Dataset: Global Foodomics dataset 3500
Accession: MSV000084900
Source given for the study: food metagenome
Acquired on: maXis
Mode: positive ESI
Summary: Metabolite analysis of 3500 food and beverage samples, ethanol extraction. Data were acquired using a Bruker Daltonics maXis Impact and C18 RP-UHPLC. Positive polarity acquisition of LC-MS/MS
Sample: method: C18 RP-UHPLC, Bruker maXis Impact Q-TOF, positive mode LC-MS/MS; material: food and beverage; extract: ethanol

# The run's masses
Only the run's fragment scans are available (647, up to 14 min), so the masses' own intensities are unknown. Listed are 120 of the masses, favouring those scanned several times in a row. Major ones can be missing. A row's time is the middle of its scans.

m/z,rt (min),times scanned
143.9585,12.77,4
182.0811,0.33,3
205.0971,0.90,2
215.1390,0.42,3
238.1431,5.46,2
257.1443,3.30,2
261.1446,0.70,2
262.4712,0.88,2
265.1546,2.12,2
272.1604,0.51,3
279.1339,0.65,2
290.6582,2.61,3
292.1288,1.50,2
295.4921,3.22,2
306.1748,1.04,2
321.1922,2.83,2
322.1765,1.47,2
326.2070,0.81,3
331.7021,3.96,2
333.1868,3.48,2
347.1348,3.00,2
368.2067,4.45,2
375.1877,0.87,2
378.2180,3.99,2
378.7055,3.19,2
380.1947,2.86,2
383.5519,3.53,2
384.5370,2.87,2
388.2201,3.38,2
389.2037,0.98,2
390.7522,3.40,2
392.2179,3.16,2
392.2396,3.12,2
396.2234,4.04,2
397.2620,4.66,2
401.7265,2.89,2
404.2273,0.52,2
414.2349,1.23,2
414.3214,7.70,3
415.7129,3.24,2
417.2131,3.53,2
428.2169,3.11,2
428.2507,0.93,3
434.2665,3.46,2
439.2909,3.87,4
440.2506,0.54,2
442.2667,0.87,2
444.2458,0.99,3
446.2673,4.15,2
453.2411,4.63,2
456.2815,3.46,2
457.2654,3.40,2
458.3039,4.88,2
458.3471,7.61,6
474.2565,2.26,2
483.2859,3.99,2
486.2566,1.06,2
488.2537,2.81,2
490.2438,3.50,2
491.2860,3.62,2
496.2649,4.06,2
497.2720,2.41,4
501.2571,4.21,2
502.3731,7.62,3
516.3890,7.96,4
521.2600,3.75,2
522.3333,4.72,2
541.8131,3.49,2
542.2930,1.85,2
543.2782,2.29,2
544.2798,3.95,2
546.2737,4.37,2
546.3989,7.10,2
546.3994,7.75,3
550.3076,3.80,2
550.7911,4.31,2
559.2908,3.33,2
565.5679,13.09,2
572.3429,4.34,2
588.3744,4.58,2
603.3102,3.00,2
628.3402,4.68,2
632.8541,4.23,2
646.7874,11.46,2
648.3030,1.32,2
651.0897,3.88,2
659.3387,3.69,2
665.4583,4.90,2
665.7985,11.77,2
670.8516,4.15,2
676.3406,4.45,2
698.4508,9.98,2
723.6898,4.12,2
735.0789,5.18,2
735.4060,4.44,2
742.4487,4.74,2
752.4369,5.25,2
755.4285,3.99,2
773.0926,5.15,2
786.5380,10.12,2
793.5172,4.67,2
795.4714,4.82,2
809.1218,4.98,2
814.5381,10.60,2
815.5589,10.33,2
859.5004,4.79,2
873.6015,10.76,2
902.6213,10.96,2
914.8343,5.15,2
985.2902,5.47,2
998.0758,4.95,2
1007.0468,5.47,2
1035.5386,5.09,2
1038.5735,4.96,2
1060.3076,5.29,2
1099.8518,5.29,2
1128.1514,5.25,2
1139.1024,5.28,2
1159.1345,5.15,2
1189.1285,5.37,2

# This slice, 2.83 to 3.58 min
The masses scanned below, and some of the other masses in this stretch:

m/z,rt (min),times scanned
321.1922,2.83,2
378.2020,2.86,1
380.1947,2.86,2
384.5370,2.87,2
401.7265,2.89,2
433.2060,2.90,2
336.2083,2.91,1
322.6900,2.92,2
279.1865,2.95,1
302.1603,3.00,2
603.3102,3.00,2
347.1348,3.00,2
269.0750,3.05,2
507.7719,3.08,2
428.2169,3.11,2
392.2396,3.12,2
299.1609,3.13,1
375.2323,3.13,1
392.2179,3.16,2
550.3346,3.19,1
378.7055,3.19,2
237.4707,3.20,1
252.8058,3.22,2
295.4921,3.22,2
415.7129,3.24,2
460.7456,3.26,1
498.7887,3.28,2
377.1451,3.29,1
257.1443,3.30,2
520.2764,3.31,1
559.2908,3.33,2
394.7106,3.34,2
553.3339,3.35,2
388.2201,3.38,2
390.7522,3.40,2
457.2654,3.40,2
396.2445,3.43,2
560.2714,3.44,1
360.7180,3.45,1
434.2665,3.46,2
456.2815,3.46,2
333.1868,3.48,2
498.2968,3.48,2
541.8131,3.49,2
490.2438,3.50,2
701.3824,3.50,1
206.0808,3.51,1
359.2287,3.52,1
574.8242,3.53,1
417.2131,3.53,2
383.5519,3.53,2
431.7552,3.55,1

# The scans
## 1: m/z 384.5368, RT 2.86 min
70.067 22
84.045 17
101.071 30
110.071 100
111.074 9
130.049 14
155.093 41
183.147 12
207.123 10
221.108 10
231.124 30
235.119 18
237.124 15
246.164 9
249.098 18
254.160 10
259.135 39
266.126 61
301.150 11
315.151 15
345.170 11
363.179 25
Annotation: By mass alone: 130.049 C5H8NO3+, 101.071 C4H9N2O+, 84.045 C4H6NO+. Possible markers: 84.045 (glutamate or glutamine fragment). Formula: undetermined. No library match.

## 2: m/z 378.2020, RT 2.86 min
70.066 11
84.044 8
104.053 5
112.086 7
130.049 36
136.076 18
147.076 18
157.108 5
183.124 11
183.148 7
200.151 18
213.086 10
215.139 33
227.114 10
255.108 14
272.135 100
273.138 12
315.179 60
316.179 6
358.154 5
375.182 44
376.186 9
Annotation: Tentatively Tyr-Pro-Val, CC(C)C(NC(=O)C1CCCN1C(=O)C(N)Cc1ccc(O)cc1)C(=O)O or a related isomer (C19H27N3O5, [M+H]+). A better scan would help confirm this.
Peak formulas, by exact mass: 84.044: C4H6NO+; 112.086: C5H10N3+; 130.049: C5H8NO3+; 136.076: C8H10NO+; 147.076: C5H11N2O3+; 213.086: C9H13N2O4+ (loss of C10H15NO); 215.139: C10H19N2O3+ (loss of C9H9NO2); 272.135: C12H20N2O5+•; 315.179: C14H25N3O5+•

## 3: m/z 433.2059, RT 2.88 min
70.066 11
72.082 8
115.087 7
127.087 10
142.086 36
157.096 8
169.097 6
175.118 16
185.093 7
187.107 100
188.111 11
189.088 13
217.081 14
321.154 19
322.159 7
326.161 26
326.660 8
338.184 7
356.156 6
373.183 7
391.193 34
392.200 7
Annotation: Best ion formula, uncertain: C19H30N4NaO6+. Another ion of the same compound would help confirm this.
Peak formulas, by exact mass: 115.087: C5H11N2O+; 127.087: C6H11N2O+; 142.086: C7H12NO2+; 157.096: C7H13N2O2+; 169.097: C8H13N2O2+; 175.118: C6H15N4O2+; 185.093: C11H14NaO+; 187.107: C8H15N2O3+; 189.088: C10H14NaO2+; 217.081: C8H13N2O5+; 326.161: C16H24NO6+ (loss of C3H6N3Na); 338.184: C18H25N3NaO2+ (loss of CH5NO4); 356.156: C17H23N3NaO4+ (loss of C2H7NO2); 373.183: C17H26N4NaO4+ (loss of C2H4O2); 391.193: C17H28N4NaO5+ (loss of C2H2O)

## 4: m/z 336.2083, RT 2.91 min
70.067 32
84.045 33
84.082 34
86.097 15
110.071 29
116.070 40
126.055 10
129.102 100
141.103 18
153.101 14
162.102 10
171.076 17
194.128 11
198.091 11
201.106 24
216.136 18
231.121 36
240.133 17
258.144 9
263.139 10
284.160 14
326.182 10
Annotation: By mass alone: 141.103 C7H13N2O+, 126.055 C6H8NO2+, 116.070 C5H10NO2+, 86.097 C5H12N+, 84.082 C5H10N+, 84.045 C4H6NO+. Possible markers: 84.082 (lysine or pipecolate immonium), 84.045 (glutamate or glutamine fragment). Formula: undetermined. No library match.

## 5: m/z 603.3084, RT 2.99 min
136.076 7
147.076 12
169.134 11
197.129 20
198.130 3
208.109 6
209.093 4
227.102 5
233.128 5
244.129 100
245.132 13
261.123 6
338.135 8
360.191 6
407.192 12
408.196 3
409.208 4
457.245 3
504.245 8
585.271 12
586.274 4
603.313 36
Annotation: By mass alone: 169.134 C9H17N2O+, 147.076 C5H11N2O3+. Formula: undetermined. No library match.

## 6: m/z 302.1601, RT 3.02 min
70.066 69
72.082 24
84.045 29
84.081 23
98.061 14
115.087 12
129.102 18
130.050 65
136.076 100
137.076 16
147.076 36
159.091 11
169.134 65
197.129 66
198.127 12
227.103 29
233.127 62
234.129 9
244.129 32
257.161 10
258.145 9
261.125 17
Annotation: Best ion formula, uncertain: C14H24NO6+. Another ion of the same compound would help confirm this.

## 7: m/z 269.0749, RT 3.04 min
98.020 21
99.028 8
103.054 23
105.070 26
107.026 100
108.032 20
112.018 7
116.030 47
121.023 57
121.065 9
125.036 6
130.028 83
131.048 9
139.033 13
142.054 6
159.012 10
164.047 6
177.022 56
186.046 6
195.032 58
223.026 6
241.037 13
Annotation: By mass alone: 103.054 C8H7+. Formula: undetermined. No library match.

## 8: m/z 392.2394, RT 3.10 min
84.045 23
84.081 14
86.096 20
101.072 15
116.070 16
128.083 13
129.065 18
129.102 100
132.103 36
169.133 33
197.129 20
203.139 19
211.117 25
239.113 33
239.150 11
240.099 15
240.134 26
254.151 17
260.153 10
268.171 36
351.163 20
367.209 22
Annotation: By mass alone: 132.103 C6H14NO2+, 129.065 C5H9N2O2+, 116.070 C5H10NO2+, 86.096 C5H12N+, 84.081 C5H10N+, 84.045 C4H6NO+. Possible markers: 86.096 (leucine or isoleucine immonium), 84.045 (glutamate or glutamine fragment). Formula: undetermined. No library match.

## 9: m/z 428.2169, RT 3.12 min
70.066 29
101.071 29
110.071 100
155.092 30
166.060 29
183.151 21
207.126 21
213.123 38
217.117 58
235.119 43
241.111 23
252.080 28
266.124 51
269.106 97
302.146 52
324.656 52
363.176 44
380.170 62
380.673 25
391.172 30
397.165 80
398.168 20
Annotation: By mass alone: 155.092 C6H11N4O+, 101.071 C4H9N2O+, 70.066 C4H8N+. Possible markers: 70.066 (proline immonium). Formula: undetermined. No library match.

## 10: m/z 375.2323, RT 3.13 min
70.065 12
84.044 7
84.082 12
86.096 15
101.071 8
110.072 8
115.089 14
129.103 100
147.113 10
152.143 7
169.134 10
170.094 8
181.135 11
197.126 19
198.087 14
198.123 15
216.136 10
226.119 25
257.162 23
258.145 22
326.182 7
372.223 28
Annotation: By mass alone: 169.134 C9H17N2O+, 152.143 C10H18N+, 147.113 C6H15N2O2+, 129.103 C6H13N2O+, 101.071 C4H9N2O+, 86.096 C5H12N+, 84.044 C4H6NO+, 70.065 C4H8N+. Formula: undetermined. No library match.

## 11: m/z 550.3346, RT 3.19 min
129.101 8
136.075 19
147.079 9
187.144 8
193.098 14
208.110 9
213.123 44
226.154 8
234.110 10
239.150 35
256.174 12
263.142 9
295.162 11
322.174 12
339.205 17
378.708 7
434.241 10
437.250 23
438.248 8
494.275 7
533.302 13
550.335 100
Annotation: Ion C26H44N7O6+, likely [M+H]+ of C26H43N7O6; structure open. A better scan would help confirm this.
Peak formulas, by exact mass: 129.101: C6H13N2O+; 136.075: C8H10NO+; 147.079: C8H9N3+•; 187.144: C9H19N2O2+; 193.098: C10H13N2O2+; 208.110: C12H16O3+•; 213.123: C10H17N2O3+; 226.154: C11H20N3O2+; 234.110: C9H12N7O+; 239.150: C11H19N4O2+; 263.142: C19H19O+; 295.162: C10H23N4O6+; 339.205: C21H27N2O2+; 437.250: C20H33N6O5+ (loss of C6H11NO); 438.248: C24H32N5O3+; 550.335: C26H44N7O6+ precursor
Chance of each structure for C26H43N7O6 [M+H]+: CC(C)CC(NC(=O)C(Cc1ccc(O)cc1)NC(=O)C(CCCN=C(N)N)NC(=O)C(N)C(C)C)C(=O)O (0.23); CCC(C)C(NC(=O)C(Cc1ccc(O)cc1)NC(=O)C(CCCNC(=N)N)NC(=O)C(N)C(C)C)C(=O)O (in silico) (0.08); not listed (0.69)

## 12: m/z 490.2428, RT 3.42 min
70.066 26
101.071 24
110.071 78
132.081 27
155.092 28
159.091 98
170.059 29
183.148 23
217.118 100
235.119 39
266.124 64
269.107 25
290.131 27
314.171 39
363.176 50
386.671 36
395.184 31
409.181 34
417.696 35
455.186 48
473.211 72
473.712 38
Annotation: By mass alone: 159.091 C10H11N2+, 132.081 C9H10N+, 101.071 C4H9N2O+. Possible markers: 159.091 (tryptophan immonium). Formula: undetermined. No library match.

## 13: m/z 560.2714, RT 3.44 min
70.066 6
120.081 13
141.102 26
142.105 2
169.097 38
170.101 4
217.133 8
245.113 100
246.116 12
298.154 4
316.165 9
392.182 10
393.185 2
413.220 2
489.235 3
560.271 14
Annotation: [M+H]+ of C27H37N5O8; probably CC(N)C(=O)N1CCCC1C(=O)NC(Cc1ccccc1)C(=O)N1CCCC1C(=O)NC(CCC(=O)O)C(=O)O or a near isomer.
Peak formulas, by exact mass: 120.081: C8H10N+; 141.102: C7H13N2O+; 169.097: C8H13N2O2+; 217.133: C13H17N2O+; 245.113: C10H17N2O5+; 298.154: C17H20N3O2+; 316.165: C17H22N3O3+; 392.182: C19H26N3O6+ (loss of C8H12N2O2); 560.271: C27H38N5O8+ precursor

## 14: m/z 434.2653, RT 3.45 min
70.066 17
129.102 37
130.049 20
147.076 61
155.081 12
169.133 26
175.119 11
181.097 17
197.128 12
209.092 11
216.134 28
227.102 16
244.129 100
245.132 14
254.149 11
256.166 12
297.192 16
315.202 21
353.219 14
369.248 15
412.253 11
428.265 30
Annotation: By mass alone: 147.076 C5H11N2O3+, 130.049 C5H8NO3+. Candidate ion formulas, none certain: C23H36N3O5+, score 0.12. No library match.

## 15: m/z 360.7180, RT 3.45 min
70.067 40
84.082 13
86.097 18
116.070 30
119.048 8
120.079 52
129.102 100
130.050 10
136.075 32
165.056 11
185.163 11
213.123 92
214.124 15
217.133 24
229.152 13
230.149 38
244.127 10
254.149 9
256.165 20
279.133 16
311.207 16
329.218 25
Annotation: By mass alone: 130.050 C5H8NO3+, 116.070 C5H10NO2+, 86.097 C5H12N+, 84.082 C5H10N+. Possible markers: 86.097 (leucine or isoleucine immonium). Formula: undetermined. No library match.

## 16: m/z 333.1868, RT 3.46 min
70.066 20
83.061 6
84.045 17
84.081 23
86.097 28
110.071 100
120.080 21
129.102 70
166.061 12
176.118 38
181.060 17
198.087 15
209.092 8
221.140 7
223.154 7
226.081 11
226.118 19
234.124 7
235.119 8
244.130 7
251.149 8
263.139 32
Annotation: By mass alone: 120.080 C8H10N+, 86.097 C5H12N+, 84.081 C5H10N+, 84.045 C4H6NO+, 83.061 C4H7N2+. Possible markers: 120.080 (phenylalanine immonium), 86.097 (leucine or isoleucine immonium), 84.081 (lysine or pipecolate immonium). Formula: undetermined. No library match.

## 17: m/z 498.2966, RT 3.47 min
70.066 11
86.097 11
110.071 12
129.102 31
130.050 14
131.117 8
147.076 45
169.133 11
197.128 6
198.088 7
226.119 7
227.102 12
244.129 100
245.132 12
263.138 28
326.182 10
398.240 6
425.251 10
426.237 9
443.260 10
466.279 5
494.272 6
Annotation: By mass alone: 147.076 C5H11N2O3+, 130.050 C5H8NO3+, 86.097 C5H12N+. Candidate ion formulas, none certain: C28H40N3O5+, score 0.16. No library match.

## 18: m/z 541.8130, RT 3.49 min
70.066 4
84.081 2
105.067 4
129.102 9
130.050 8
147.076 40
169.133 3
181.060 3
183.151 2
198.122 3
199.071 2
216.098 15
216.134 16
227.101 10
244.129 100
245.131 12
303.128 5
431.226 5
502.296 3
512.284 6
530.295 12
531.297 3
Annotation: By mass alone: 147.076 C5H11N2O3+, 130.050 C5H8NO3+, 129.102 C6H13N2O+. Formula: undetermined. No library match.

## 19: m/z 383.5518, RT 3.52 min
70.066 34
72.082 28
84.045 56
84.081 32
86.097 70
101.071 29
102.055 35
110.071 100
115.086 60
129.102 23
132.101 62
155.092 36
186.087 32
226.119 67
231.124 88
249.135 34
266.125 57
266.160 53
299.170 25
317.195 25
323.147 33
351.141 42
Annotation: By mass alone: 155.092 C6H11N4O+, 115.086 C5H11N2O+, 102.055 C4H8NO2+, 101.071 C4H9N2O+, 86.097 C5H12N+, 84.081 C5H10N+, 84.045 C4H6NO+, 72.082 C4H10N+, 70.066 C4H8N+. Possible markers: 86.097 (leucine or isoleucine immonium), 84.081 (lysine or pipecolate immonium), 84.045 (glutamate or glutamine fragment). Formula: undetermined. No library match.

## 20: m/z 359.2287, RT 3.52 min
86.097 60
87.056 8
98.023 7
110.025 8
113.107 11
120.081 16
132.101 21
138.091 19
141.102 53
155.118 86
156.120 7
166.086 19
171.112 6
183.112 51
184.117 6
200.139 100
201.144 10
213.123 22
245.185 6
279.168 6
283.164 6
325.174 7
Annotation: Ion C16H31N4O5+, likely [M+H]+ of C16H30N4O5; structure open.
Peak formulas, by exact mass: 86.097: C5H12N+; 98.023: C4H4NO2+; 113.107: C6H13N2+; 120.081: C8H10N+; 132.101: C6H14NO2+; 138.091: C8H12NO+; 141.102: C7H13N2O+; 155.118: C8H15N2O+; 166.086: C9H12NO2+ (loss of C7H19N3O3); 171.112: C8H15N2O2+ (loss of C8H16N2O3); 183.112: C9H15N2O2+ (loss of C7H16N2O3); 200.139: C9H18N3O2+ (loss of C7H13NO3); 213.123: C10H17N2O3+ (loss of C6H14N2O2); 245.185: C12H25N2O3+ (loss of C4H6N2O2); 283.164: C14H23N2O4+ (loss of C2H8N2O)

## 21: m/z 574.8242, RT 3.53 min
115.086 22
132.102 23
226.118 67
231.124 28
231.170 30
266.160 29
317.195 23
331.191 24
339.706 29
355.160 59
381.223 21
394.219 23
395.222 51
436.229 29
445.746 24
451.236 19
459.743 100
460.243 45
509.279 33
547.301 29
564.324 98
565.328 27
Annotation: By mass alone: 132.102 C6H14NO2+, 115.086 C5H11N2O+. Formula: undetermined. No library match.

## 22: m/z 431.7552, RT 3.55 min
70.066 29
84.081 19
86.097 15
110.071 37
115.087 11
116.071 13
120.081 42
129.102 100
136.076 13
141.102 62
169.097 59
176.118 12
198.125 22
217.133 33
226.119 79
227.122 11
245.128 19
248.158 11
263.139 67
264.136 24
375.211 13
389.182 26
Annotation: By mass alone: 136.076 C8H10NO+, 120.081 C8H10N+, 116.071 C5H10NO2+, 115.087 C5H11N2O+, 110.071 C5H8N3+, 86.097 C5H12N+, 84.081 C5H10N+. Possible markers: 120.081 (phenylalanine immonium), 110.071 (histidine immonium), 86.097 (leucine or isoleucine immonium). Formula: undetermined. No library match.

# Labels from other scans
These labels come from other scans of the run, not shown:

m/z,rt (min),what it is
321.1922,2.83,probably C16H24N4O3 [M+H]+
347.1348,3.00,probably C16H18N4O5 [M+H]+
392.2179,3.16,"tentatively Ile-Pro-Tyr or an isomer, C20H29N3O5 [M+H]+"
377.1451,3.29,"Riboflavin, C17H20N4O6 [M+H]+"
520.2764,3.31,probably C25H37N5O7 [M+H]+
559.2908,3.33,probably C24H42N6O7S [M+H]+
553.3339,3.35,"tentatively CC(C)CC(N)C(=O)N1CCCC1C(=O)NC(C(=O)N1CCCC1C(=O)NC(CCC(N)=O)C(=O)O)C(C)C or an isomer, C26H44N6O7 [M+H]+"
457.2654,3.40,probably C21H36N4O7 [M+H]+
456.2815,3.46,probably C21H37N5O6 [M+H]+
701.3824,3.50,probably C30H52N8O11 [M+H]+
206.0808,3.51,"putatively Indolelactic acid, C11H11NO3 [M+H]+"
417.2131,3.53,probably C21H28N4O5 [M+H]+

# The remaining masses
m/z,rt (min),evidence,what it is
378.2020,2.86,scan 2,"tentatively Tyr-Pro-Val or an isomer, C19H27N3O5 [M+H]+"
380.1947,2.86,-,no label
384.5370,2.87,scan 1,no label
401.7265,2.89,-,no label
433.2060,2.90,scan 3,tentatively C19H30N4NaO6+
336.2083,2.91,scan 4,no label
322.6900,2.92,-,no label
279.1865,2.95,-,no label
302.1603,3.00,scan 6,tentatively C14H24NO6+
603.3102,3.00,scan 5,no label
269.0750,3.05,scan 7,no label
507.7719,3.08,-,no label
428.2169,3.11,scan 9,no label
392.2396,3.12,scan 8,no label
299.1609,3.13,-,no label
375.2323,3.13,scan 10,no label
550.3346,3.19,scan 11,probably C26H43N7O6 [M+H]+
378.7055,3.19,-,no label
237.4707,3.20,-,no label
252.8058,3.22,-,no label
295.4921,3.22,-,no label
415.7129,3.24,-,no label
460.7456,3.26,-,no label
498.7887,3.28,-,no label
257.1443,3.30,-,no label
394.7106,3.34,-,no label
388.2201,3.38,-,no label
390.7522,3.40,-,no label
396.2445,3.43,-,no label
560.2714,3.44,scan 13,"likely CC(N)C(=O)N1CCCC1C(=O)NC(Cc1ccccc1)C(=O)N1CCCC1C(=O)NC(CCC(=O)O)C(=O)O or an isomer, C27H37N5O8 [M+H]+"
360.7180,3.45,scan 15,no label
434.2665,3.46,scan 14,no label
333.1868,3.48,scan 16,no label
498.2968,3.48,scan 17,no label
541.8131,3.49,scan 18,no label
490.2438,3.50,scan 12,no label
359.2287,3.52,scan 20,probably C16H30N4O5 [M+H]+
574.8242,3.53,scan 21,no label
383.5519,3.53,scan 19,no label
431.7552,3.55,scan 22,no label